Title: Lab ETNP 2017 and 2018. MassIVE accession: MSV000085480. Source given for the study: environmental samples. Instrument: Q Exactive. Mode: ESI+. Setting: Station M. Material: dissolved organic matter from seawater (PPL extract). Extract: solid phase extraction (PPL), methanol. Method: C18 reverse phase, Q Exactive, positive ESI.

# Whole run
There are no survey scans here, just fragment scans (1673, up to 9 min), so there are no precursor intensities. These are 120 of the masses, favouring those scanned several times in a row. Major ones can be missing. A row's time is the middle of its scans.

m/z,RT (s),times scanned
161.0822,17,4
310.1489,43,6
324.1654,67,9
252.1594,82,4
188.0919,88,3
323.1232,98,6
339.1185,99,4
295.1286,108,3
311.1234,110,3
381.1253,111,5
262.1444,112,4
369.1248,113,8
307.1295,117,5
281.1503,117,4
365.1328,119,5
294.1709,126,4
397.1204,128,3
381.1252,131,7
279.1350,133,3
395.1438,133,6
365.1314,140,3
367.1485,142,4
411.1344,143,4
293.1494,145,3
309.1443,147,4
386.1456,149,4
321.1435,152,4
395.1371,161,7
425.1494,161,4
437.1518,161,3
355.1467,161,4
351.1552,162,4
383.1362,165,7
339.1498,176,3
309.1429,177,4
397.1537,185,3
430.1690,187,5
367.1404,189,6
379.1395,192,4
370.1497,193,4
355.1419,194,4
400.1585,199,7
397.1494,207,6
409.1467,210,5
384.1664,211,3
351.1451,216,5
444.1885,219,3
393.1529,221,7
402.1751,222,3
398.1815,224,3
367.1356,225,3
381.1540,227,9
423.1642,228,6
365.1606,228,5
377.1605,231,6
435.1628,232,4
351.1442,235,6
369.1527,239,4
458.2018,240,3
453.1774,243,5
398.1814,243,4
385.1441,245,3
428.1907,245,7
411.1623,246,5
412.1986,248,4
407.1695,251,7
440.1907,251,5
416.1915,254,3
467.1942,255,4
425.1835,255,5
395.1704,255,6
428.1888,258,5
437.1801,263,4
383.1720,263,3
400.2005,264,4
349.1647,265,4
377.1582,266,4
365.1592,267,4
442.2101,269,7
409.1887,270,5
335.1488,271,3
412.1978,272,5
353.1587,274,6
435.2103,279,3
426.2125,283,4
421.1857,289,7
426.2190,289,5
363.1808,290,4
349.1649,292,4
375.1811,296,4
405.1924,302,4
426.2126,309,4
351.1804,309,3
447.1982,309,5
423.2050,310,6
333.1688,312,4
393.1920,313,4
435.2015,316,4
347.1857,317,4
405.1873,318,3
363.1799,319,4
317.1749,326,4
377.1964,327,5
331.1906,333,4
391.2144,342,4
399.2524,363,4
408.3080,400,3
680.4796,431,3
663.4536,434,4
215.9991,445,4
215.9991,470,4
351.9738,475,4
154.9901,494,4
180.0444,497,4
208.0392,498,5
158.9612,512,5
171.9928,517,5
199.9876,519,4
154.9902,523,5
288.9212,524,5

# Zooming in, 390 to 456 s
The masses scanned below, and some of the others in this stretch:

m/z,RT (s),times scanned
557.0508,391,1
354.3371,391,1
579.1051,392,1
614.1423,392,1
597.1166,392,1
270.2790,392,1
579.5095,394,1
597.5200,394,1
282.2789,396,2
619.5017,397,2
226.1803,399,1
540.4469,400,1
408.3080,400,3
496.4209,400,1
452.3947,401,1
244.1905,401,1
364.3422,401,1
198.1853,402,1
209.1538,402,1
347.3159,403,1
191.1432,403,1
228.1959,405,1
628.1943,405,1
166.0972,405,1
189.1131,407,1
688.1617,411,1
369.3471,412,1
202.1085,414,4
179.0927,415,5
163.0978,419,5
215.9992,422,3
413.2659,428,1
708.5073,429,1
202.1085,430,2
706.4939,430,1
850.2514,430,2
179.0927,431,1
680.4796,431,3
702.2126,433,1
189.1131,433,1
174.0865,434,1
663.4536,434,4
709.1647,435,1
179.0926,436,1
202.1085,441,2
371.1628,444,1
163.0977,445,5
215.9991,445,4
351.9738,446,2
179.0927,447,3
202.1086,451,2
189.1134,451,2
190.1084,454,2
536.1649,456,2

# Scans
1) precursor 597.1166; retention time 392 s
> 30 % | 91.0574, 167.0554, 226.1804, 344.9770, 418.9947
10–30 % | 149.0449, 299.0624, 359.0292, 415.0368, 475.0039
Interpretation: Reads as siloxane background ion.

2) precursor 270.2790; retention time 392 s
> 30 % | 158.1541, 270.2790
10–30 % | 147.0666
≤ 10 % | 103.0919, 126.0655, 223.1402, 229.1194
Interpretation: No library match. No formula scored well. Low-mass fragments fit 158.1541 C9H20NO+.

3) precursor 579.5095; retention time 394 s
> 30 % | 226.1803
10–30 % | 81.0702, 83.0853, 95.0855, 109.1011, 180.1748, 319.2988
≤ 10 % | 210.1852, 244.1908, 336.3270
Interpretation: Best ion formula, uncertain: C35H67N2O4+. Another ion of the same compound would help confirm this.
Fragment ions:
  81.0702 = C6H9+
  83.0853 = C6H11+
  95.0855 = C7H11+
  109.1011 = C8H13+
  180.1748 = C12H22N+
  210.1852 = C13H24NO+
  226.1803 = C13H24NO2+
  244.1908 = C13H26NO3+
  319.2988 = C22H39O+
  336.3270 = C22H42NO+

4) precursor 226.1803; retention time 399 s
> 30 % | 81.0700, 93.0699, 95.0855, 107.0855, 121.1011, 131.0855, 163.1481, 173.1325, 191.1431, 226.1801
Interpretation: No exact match. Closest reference: Brassylic acid, O=C(O)CCCCCCCCCCCC(=O)O ([M+H-H2O]+ 227.1642), shifted by -0.9840 (+HN -O). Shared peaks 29, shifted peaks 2. Ion formula C13H24NO2+. Reads as O replaced by NH (such as acid to amide). Treat the relationship as a lead only.
Fragment ions:
  81.0700 = C6H9+
  93.0699 = C7H9+
  95.0855 = C7H11+
  107.0855 = C8H11+
  121.1011 = C9H13+
  131.0855 = C10H11+
  163.1481 = C12H19+ loss of CH5NO2
  173.1325 = C13H17+ loss of 2 H2O + NH3
  191.1431 = C13H19O+ loss of H2O + NH3
  226.1801 = precursor

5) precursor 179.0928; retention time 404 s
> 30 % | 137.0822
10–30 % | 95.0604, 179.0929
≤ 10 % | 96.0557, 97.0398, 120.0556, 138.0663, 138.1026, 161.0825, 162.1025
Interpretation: The ion is C8H11N4O+.
Fragment ions:
  95.0604 = C5H7N2+ loss of C3H4N2O
  96.0557 = C4H6N3+ loss of C4H5NO
  97.0398 = C4H5N2O+ loss of C4H6N2
  120.0556 = C6H6N3+ loss of C2H5NO
  137.0822 = C6H9N4+ loss of C2H2O
  138.0663 = C6H8N3O+ loss of C2H3N
  161.0825 = C8H9N4+ loss of H2O
  179.0929 = precursor

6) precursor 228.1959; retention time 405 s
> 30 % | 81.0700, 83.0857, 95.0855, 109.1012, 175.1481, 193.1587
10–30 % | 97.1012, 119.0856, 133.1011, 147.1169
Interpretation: The ion is C13H26NO2+. Likely class: Fatty Acyls.
Fragment ions:
  81.0700 = C6H9+
  83.0857 = C6H11+
  95.0855 = C7H11+
  97.1012 = C7H13+
  109.1012 = C8H13+
  119.0856 = C9H11+
  133.1011 = C10H13+
  147.1169 = C11H15+
  175.1481 = C13H19+ loss of 2 H2O + NH3
  193.1587 = C13H21O+ loss of H2O + NH3

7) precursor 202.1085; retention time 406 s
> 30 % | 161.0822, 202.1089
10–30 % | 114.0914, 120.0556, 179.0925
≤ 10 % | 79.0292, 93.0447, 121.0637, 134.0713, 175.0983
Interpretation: The ion is C10H12N5+.
Fragment ions:
  79.0292 = C4H3N2+
  93.0447 = C5H5N2+
  120.0556 = C6H6N3+ loss of C4H6N2
  134.0713 = C7H8N3+ loss of C3H4N2
  161.0822 = C8H9N4+ loss of C2H3N
  202.1089 = precursor

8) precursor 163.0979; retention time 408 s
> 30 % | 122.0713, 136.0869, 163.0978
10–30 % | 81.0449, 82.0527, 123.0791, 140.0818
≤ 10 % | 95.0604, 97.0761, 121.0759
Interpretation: The ion is C8H11N4+.
Fragment ions:
  81.0449 = C4H5N2+ loss of C4H6N2
  95.0604 = C5H7N2+ loss of C3H4N2
  97.0761 = C5H9N2+ loss of C3H2N2
  122.0713 = C6H8N3+ loss of C2H3N
  123.0791 = C6H9N3+•
  136.0869 = C7H10N3+ loss of HCN
  163.0978 = precursor

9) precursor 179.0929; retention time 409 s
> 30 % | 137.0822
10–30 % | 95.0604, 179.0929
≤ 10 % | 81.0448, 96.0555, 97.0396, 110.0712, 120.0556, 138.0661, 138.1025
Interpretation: The ion is C8H11N4O+.
Fragment ions:
  95.0604 = C5H7N2+ loss of C3H4N2O
  96.0555 = C4H6N3+ loss of C4H5NO
  97.0396 = C4H5N2O+ loss of C4H6N2
  110.0712 = C5H8N3+ loss of C3H3NO
  120.0556 = C6H6N3+ loss of C2H5NO
  137.0822 = C6H9N4+ loss of C2H2O
  138.0661 = C6H8N3O+ loss of C2H3N
  179.0929 = precursor

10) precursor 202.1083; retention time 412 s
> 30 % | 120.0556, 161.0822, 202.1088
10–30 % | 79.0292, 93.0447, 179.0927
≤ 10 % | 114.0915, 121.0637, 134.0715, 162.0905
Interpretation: The ion is C10H12N5+.
Fragment ions:
  79.0292 = C4H3N2+
  93.0447 = C5H5N2+
  120.0556 = C6H6N3+ loss of C4H6N2
  134.0715 = C7H8N3+ loss of C3H4N2
  161.0822 = C8H9N4+ loss of C2H3N
  202.1088 = precursor

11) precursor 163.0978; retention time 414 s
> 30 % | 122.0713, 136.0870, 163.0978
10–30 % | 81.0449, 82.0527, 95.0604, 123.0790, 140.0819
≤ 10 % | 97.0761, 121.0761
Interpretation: The ion is C8H11N4+.
Fragment ions:
  81.0449 = C4H5N2+ loss of C4H6N2
  95.0604 = C5H7N2+ loss of C3H4N2
  97.0761 = C5H9N2+ loss of C3H2N2
  122.0713 = C6H8N3+ loss of C2H3N
  123.0790 = C6H9N3+•
  136.0870 = C7H10N3+ loss of HCN
  163.0978 = precursor

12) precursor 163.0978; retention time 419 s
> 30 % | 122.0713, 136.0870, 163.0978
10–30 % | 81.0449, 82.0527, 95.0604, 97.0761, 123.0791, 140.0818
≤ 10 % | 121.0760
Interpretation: The ion is C8H11N4+.
Fragment ions:
  81.0449 = C4H5N2+ loss of C4H6N2
  95.0604 = C5H7N2+ loss of C3H4N2
  97.0761 = C5H9N2+ loss of C3H2N2
  122.0713 = C6H8N3+ loss of C2H3N
  123.0791 = C6H9N3+•
  136.0870 = C7H10N3+ loss of HCN
  163.0978 = precursor

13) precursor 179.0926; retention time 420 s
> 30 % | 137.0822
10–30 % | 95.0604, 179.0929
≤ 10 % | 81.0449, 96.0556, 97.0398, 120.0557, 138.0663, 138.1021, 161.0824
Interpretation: The ion is C8H11N4O+.
Fragment ions:
  81.0449 = C4H5N2+ loss of C4H6N2O
  95.0604 = C5H7N2+ loss of C3H4N2O
  96.0556 = C4H6N3+ loss of C4H5NO
  97.0398 = C4H5N2O+ loss of C4H6N2
  120.0557 = C6H6N3+ loss of C2H5NO
  137.0822 = C6H9N4+ loss of C2H2O
  138.0663 = C6H8N3O+ loss of C2H3N
  161.0824 = C8H9N4+ loss of H2O
  179.0929 = precursor

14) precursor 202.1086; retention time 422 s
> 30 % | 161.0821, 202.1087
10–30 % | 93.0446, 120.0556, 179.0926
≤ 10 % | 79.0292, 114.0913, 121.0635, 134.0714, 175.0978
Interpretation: The ion is C10H12N5+.
Fragment ions:
  79.0292 = C4H3N2+
  93.0446 = C5H5N2+
  120.0556 = C6H6N3+ loss of C4H6N2
  134.0714 = C7H8N3+ loss of C3H4N2
  161.0821 = C8H9N4+ loss of C2H3N
  202.1087 = precursor

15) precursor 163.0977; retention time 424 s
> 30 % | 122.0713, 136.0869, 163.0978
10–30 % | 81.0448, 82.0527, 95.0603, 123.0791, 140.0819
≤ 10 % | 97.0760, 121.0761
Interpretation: The ion is C8H11N4+.
Fragment ions:
  81.0448 = C4H5N2+ loss of C4H6N2
  95.0603 = C5H7N2+ loss of C3H4N2
  97.0760 = C5H9N2+ loss of C3H2N2
  122.0713 = C6H8N3+ loss of C2H3N
  123.0791 = C6H9N3+•
  136.0869 = C7H10N3+ loss of HCN
  163.0978 = precursor

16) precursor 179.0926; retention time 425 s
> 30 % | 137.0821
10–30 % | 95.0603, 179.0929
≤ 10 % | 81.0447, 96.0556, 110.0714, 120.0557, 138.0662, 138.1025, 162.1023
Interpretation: The ion is C8H11N4O+.
Fragment ions:
  81.0447 = C4H5N2+ loss of C4H6N2O
  95.0603 = C5H7N2+ loss of C3H4N2O
  96.0556 = C4H6N3+ loss of C4H5NO
  110.0714 = C5H8N3+ loss of C3H3NO
  120.0557 = C6H6N3+ loss of C2H5NO
  137.0821 = C6H9N4+ loss of C2H2O
  138.0662 = C6H8N3O+ loss of C2H3N
  179.0929 = precursor

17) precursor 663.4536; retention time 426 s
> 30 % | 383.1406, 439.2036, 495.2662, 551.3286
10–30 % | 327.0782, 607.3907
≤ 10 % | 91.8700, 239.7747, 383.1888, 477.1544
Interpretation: [M+H]+, C42H63O4P, CC(C)(C)c1ccc(OP(=O)(Oc2ccc(C(C)(C)C)cc2C(C)(C)C)Oc2ccc(C(C)(C)C)cc2C(C)(C)C)c(C(C)(C)C)c1, Tris(2,4-di-tert-butylphenyl)phosphate [level 2]. Compound class: Organic phosphoric acids and derivatives.
Fragment ions:
  383.1406 = C22H24O4P+
  439.2036 = C26H32O4P+
  495.2662 = C30H40O4P+
  551.3286 = C34H48O4P+
  607.3907 = C38H56O4P+ loss of C4H8

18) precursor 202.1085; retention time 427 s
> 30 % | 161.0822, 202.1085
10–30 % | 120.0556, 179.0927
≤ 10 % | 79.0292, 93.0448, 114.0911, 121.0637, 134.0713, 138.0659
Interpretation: The ion is C10H12N5+.
Fragment ions:
  79.0292 = C4H3N2+
  93.0448 = C5H5N2+
  120.0556 = C6H6N3+ loss of C4H6N2
  134.0713 = C7H8N3+ loss of C3H4N2
  161.0822 = C8H9N4+ loss of C2H3N
  202.1085 = precursor

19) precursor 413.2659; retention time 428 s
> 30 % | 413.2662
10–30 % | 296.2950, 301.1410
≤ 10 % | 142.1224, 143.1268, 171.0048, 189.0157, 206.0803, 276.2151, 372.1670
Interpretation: Tentatively Diisooctyl phthalate, CC(C)CCCCCOC(=O)c1ccccc1C(=O)OCCCCCC(C)C or a related isomer (C24H38O4, [M+Na]+).

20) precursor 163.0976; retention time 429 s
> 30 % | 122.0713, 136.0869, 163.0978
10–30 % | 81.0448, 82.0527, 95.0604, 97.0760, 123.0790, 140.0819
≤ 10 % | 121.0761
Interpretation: The ion is C8H11N4+.
Fragment ions:
  81.0448 = C4H5N2+ loss of C4H6N2
  95.0604 = C5H7N2+ loss of C3H4N2
  97.0760 = C5H9N2+ loss of C3H2N2
  122.0713 = C6H8N3+ loss of C2H3N
  123.0790 = C6H9N3+•
  136.0869 = C7H10N3+ loss of HCN
  163.0978 = precursor

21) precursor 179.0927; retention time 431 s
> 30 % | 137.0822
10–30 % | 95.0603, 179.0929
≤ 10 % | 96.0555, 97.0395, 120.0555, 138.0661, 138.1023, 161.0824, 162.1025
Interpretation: The ion is C8H11N4O+.
Fragment ions:
  95.0603 = C5H7N2+ loss of C3H4N2O
  96.0555 = C4H6N3+ loss of C4H5NO
  97.0395 = C4H5N2O+ loss of C4H6N2
  120.0555 = C6H6N3+ loss of C2H5NO
  137.0822 = C6H9N4+ loss of C2H2O
  138.0661 = C6H8N3O+ loss of C2H3N
  161.0824 = C8H9N4+ loss of H2O
  179.0929 = precursor

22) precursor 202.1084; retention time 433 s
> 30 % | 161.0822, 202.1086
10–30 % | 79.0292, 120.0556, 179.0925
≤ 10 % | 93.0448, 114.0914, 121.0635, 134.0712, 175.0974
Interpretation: The ion is C10H12N5+.
Fragment ions:
  79.0292 = C4H3N2+
  93.0448 = C5H5N2+
  120.0556 = C6H6N3+ loss of C4H6N2
  134.0712 = C7H8N3+ loss of C3H4N2
  161.0822 = C8H9N4+ loss of C2H3N
  175.0974 = C9H11N4+ loss of HCN
  202.1086 = precursor

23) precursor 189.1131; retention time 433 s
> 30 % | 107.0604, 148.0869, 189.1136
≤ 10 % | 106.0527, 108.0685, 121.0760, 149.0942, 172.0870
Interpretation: The ion is C10H13N4+.
Fragment ions:
  107.0604 = C6H7N2+ loss of C4H6N2
  148.0869 = C8H10N3+ loss of C2H3N
  189.1136 = precursor

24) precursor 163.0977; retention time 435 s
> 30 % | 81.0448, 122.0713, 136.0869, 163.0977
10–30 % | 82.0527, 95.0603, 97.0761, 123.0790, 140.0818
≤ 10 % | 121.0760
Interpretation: The ion is C8H11N4+.
Fragment ions:
  81.0448 = C4H5N2+ loss of C4H6N2
  95.0603 = C5H7N2+ loss of C3H4N2
  97.0761 = C5H9N2+ loss of C3H2N2
  122.0713 = C6H8N3+ loss of C2H3N
  123.0790 = C6H9N3+•
  136.0869 = C7H10N3+ loss of HCN
  163.0977 = precursor

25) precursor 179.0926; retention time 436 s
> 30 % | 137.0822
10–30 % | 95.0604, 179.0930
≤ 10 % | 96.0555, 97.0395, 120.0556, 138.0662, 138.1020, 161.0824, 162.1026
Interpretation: The ion is C8H11N4O+.
Fragment ions:
  95.0604 = C5H7N2+ loss of C3H4N2O
  96.0555 = C4H6N3+ loss of C4H5NO
  97.0395 = C4H5N2O+ loss of C4H6N2
  120.0556 = C6H6N3+ loss of C2H5NO
  137.0822 = C6H9N4+ loss of C2H2O
  138.0662 = C6H8N3O+ loss of C2H3N
  161.0824 = C8H9N4+ loss of H2O
  179.0930 = precursor

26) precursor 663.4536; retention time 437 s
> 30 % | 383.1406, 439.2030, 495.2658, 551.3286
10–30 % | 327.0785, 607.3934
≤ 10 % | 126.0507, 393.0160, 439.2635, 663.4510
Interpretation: Tris(2,4-di-tert-butylphenyl)phosphate, C42H63O4P, [M+H]+, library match (level 2). SMILES CC(C)(C)c1ccc(OP(=O)(Oc2ccc(C(C)(C)C)cc2C(C)(C)C)Oc2ccc(C(C)(C)C)cc2C(C)(C)C)c(C(C)(C)C)c1. Compound class: Organic phosphoric acids and derivatives.
Fragment ions:
  383.1406 = C22H24O4P+
  439.2030 = C26H32O4P+
  495.2658 = C30H40O4P+
  551.3286 = C34H48O4P+
  607.3934 = C38H56O4P+ loss of C4H8
  663.4510 = precursor

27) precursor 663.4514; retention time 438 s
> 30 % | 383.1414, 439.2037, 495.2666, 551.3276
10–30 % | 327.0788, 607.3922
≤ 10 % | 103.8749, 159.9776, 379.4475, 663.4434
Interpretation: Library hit: Tris(2,4-di-tert-butylphenyl)phosphate; C42H63O4P; [M+H]+; CC(C)(C)c1ccc(OP(=O)(Oc2ccc(C(C)(C)C)cc2C(C)(C)C)Oc2ccc(C(C)(C)C)cc2C(C)(C)C)c(C(C)(C)C)c1. Compound class: Organic acids and derivatives / Organic phosphoric acids and derivatives.
Fragment ions:
  383.1414 = C22H24O4P+
  439.2037 = C26H32O4P+
  495.2666 = C30H40O4P+
  551.3276 = C34H48O4P+
  607.3922 = C38H56O4P+ loss of C4H8

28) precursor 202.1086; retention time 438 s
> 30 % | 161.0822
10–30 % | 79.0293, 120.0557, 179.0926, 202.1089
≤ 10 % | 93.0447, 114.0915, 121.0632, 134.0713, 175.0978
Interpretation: The ion is C10H12N5+.
Fragment ions:
  79.0293 = C4H3N2+
  93.0447 = C5H5N2+
  120.0557 = C6H6N3+ loss of C4H6N2
  134.0713 = C7H8N3+ loss of C3H4N2
  161.0822 = C8H9N4+ loss of C2H3N
  175.0978 = C9H11N4+ loss of HCN
  202.1089 = precursor

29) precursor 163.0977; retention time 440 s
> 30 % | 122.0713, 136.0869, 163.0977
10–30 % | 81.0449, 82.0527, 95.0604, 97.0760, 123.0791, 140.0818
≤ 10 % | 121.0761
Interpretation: The ion is C8H11N4+.
Fragment ions:
  81.0449 = C4H5N2+ loss of C4H6N2
  95.0604 = C5H7N2+ loss of C3H4N2
  97.0760 = C5H9N2+ loss of C3H2N2
  122.0713 = C6H8N3+ loss of C2H3N
  123.0791 = C6H9N3+•
  136.0869 = C7H10N3+ loss of HCN
  163.0977 = precursor

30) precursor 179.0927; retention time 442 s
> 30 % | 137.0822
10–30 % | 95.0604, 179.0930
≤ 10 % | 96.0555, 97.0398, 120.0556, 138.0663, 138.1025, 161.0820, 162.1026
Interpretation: The ion is C8H11N4O+.
Fragment ions:
  95.0604 = C5H7N2+ loss of C3H4N2O
  96.0555 = C4H6N3+ loss of C4H5NO
  97.0398 = C4H5N2O+ loss of C4H6N2
  120.0556 = C6H6N3+ loss of C2H5NO
  137.0822 = C6H9N4+ loss of C2H2O
  138.0663 = C6H8N3O+ loss of C2H3N
  161.0820 = C8H9N4+ loss of H2O
  179.0930 = precursor

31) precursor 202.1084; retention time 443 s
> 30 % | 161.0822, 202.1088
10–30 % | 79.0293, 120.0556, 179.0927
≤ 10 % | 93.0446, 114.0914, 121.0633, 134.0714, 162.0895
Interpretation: The ion is C10H12N5+.
Fragment ions:
  79.0293 = C4H3N2+
  93.0446 = C5H5N2+
  120.0556 = C6H6N3+ loss of C4H6N2
  134.0714 = C7H8N3+ loss of C3H4N2
  161.0822 = C8H9N4+ loss of C2H3N
  202.1088 = precursor

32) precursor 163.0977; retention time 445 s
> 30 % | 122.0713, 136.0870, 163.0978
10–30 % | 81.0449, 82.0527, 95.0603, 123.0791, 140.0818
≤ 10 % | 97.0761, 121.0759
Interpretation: The ion is C8H11N4+.
Fragment ions:
  81.0449 = C4H5N2+ loss of C4H6N2
  95.0603 = C5H7N2+ loss of C3H4N2
  97.0761 = C5H9N2+ loss of C3H2N2
  122.0713 = C6H8N3+ loss of C2H3N
  123.0791 = C6H9N3+•
  136.0870 = C7H10N3+ loss of HCN
  163.0978 = precursor

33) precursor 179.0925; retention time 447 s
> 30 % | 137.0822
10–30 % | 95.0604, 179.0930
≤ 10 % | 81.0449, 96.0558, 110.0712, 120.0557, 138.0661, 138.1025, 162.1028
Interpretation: The ion is C8H11N4O+.
Fragment ions:
  81.0449 = C4H5N2+ loss of C4H6N2O
  95.0604 = C5H7N2+ loss of C3H4N2O
  96.0558 = C4H6N3+ loss of C4H5NO
  110.0712 = C5H8N3+ loss of C3H3NO
  120.0557 = C6H6N3+ loss of C2H5NO
  137.0822 = C6H9N4+ loss of C2H2O
  138.0661 = C6H8N3O+ loss of C2H3N
  179.0930 = precursor

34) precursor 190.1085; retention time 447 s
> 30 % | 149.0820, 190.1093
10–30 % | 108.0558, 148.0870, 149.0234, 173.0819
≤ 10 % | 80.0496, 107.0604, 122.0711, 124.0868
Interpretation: The ion is C9H12N5+.
Fragment ions:
  80.0496 = C5H6N+
  107.0604 = C6H7N2+ loss of C3H5N3
  108.0558 = C5H6N3+ loss of C4H6N2
  122.0711 = C6H8N3+ loss of C3H4N2
  124.0868 = C6H10N3+ loss of C3H2N2
  148.0870 = C8H10N3+ loss of CH2N2
  149.0820 = C7H9N4+ loss of C2H3N
  173.0819 = C9H9N4+ loss of NH3
  190.1093 = precursor

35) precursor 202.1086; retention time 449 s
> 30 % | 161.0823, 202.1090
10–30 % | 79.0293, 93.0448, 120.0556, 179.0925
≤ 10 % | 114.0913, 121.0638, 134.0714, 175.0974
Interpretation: The ion is C10H12N5+.
Fragment ions:
  79.0293 = C4H3N2+
  93.0448 = C5H5N2+
  120.0556 = C6H6N3+ loss of C4H6N2
  134.0714 = C7H8N3+ loss of C3H4N2
  161.0823 = C8H9N4+ loss of C2H3N
  175.0974 = C9H11N4+ loss of HCN
  202.1090 = precursor

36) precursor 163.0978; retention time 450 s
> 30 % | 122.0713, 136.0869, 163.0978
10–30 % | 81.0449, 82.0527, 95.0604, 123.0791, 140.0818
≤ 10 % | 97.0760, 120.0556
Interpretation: The ion is C8H11N4+.
Fragment ions:
  81.0449 = C4H5N2+ loss of C4H6N2
  95.0604 = C5H7N2+ loss of C3H4N2
  97.0760 = C5H9N2+ loss of C3H2N2
  122.0713 = C6H8N3+ loss of C2H3N
  123.0791 = C6H9N3+•
  136.0869 = C7H10N3+ loss of HCN
  163.0978 = precursor

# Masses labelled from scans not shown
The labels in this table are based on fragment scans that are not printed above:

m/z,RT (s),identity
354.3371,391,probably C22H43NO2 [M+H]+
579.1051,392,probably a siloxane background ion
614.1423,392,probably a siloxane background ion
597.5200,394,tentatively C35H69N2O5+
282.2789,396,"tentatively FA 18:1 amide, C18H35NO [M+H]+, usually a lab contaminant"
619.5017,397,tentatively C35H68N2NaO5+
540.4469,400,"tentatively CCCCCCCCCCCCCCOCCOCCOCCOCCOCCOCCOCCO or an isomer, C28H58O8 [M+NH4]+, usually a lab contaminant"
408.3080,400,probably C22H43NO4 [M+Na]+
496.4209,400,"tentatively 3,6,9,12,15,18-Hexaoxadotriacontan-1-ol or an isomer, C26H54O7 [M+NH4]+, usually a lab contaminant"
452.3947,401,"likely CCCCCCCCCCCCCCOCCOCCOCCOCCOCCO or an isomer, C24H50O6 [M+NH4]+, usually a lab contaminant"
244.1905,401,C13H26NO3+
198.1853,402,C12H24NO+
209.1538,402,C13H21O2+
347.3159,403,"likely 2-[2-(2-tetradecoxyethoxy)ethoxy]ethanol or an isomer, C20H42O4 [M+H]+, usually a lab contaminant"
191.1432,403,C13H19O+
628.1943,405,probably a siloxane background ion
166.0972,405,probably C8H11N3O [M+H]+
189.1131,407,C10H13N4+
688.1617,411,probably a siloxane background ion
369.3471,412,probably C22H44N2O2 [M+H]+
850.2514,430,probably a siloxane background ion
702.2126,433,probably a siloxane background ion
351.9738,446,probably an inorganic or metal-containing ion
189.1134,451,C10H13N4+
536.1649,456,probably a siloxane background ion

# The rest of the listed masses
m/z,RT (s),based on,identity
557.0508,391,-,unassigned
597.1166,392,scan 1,probably a siloxane background ion
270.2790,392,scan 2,unassigned
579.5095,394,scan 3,tentatively C35H67N2O4+
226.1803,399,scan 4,C13H24NO2+
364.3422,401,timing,"probably [M+NH4]+ of the molecule that gives 347.3159 (likely 2-[2-(2-tetradecoxyethoxy)ethoxy]ethanol or an isomer), usually a lab contaminant"
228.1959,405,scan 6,C13H26NO2+
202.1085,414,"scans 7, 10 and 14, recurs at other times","C10H12N5+ (perhaps background, or a peak's tail)"
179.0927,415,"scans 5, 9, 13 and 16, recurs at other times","C8H11N4O+ (perhaps background, or a peak's tail)"
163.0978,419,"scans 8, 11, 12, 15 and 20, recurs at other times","C8H11N4+ (perhaps background, or a peak's tail)"
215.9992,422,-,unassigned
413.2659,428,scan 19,"tentatively Diisooctyl phthalate or an isomer, C24H38O4 [M+Na]+, usually a lab contaminant"
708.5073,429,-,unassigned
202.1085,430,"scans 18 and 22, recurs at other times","C10H12N5+ (perhaps background, or a peak's tail)"
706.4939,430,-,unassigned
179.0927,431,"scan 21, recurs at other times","C8H11N4O+ (perhaps background, or a peak's tail)"
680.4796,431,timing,"probably [M+NH4]+ of the molecule that gives 663.4536 (putatively Tris(2,4-di-tert-butylphenyl)phosphate), usually a lab contaminant"
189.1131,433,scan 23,C10H13N4+
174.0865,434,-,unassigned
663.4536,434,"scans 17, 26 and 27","putatively Tris(2,4-di-tert-butylphenyl)phosphate, C42H63O4P [M+H]+, usually a lab contaminant"
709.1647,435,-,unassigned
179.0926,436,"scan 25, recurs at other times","C8H11N4O+ (perhaps background, or a peak's tail)"
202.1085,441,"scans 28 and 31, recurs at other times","C10H12N5+ (perhaps background, or a peak's tail)"
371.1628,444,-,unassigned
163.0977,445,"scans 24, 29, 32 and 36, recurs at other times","C8H11N4+ (perhaps background, or a peak's tail)"
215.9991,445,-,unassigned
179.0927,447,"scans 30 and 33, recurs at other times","C8H11N4O+ (perhaps background, or a peak's tail)"
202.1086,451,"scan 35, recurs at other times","C10H12N5+ (perhaps background, or a peak's tail)"
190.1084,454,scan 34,C9H12N5+

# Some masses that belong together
- At 403 s, 2 masses probably come from one molecule, likely 2-[2-(2-tetradecoxyethoxy)ethoxy]ethanol or an isomer (C20H42O4), usually a lab contaminant: 347.3159 [M+H]+ and 364.3422 [M+NH4]+.
- At 434 s, 2 masses probably come from one molecule, putatively Tris(2,4-di-tert-butylphenyl)phosphate (C42H63O4P), usually a lab contaminant: 663.4536 [M+H]+ and 680.4796 [M+NH4]+.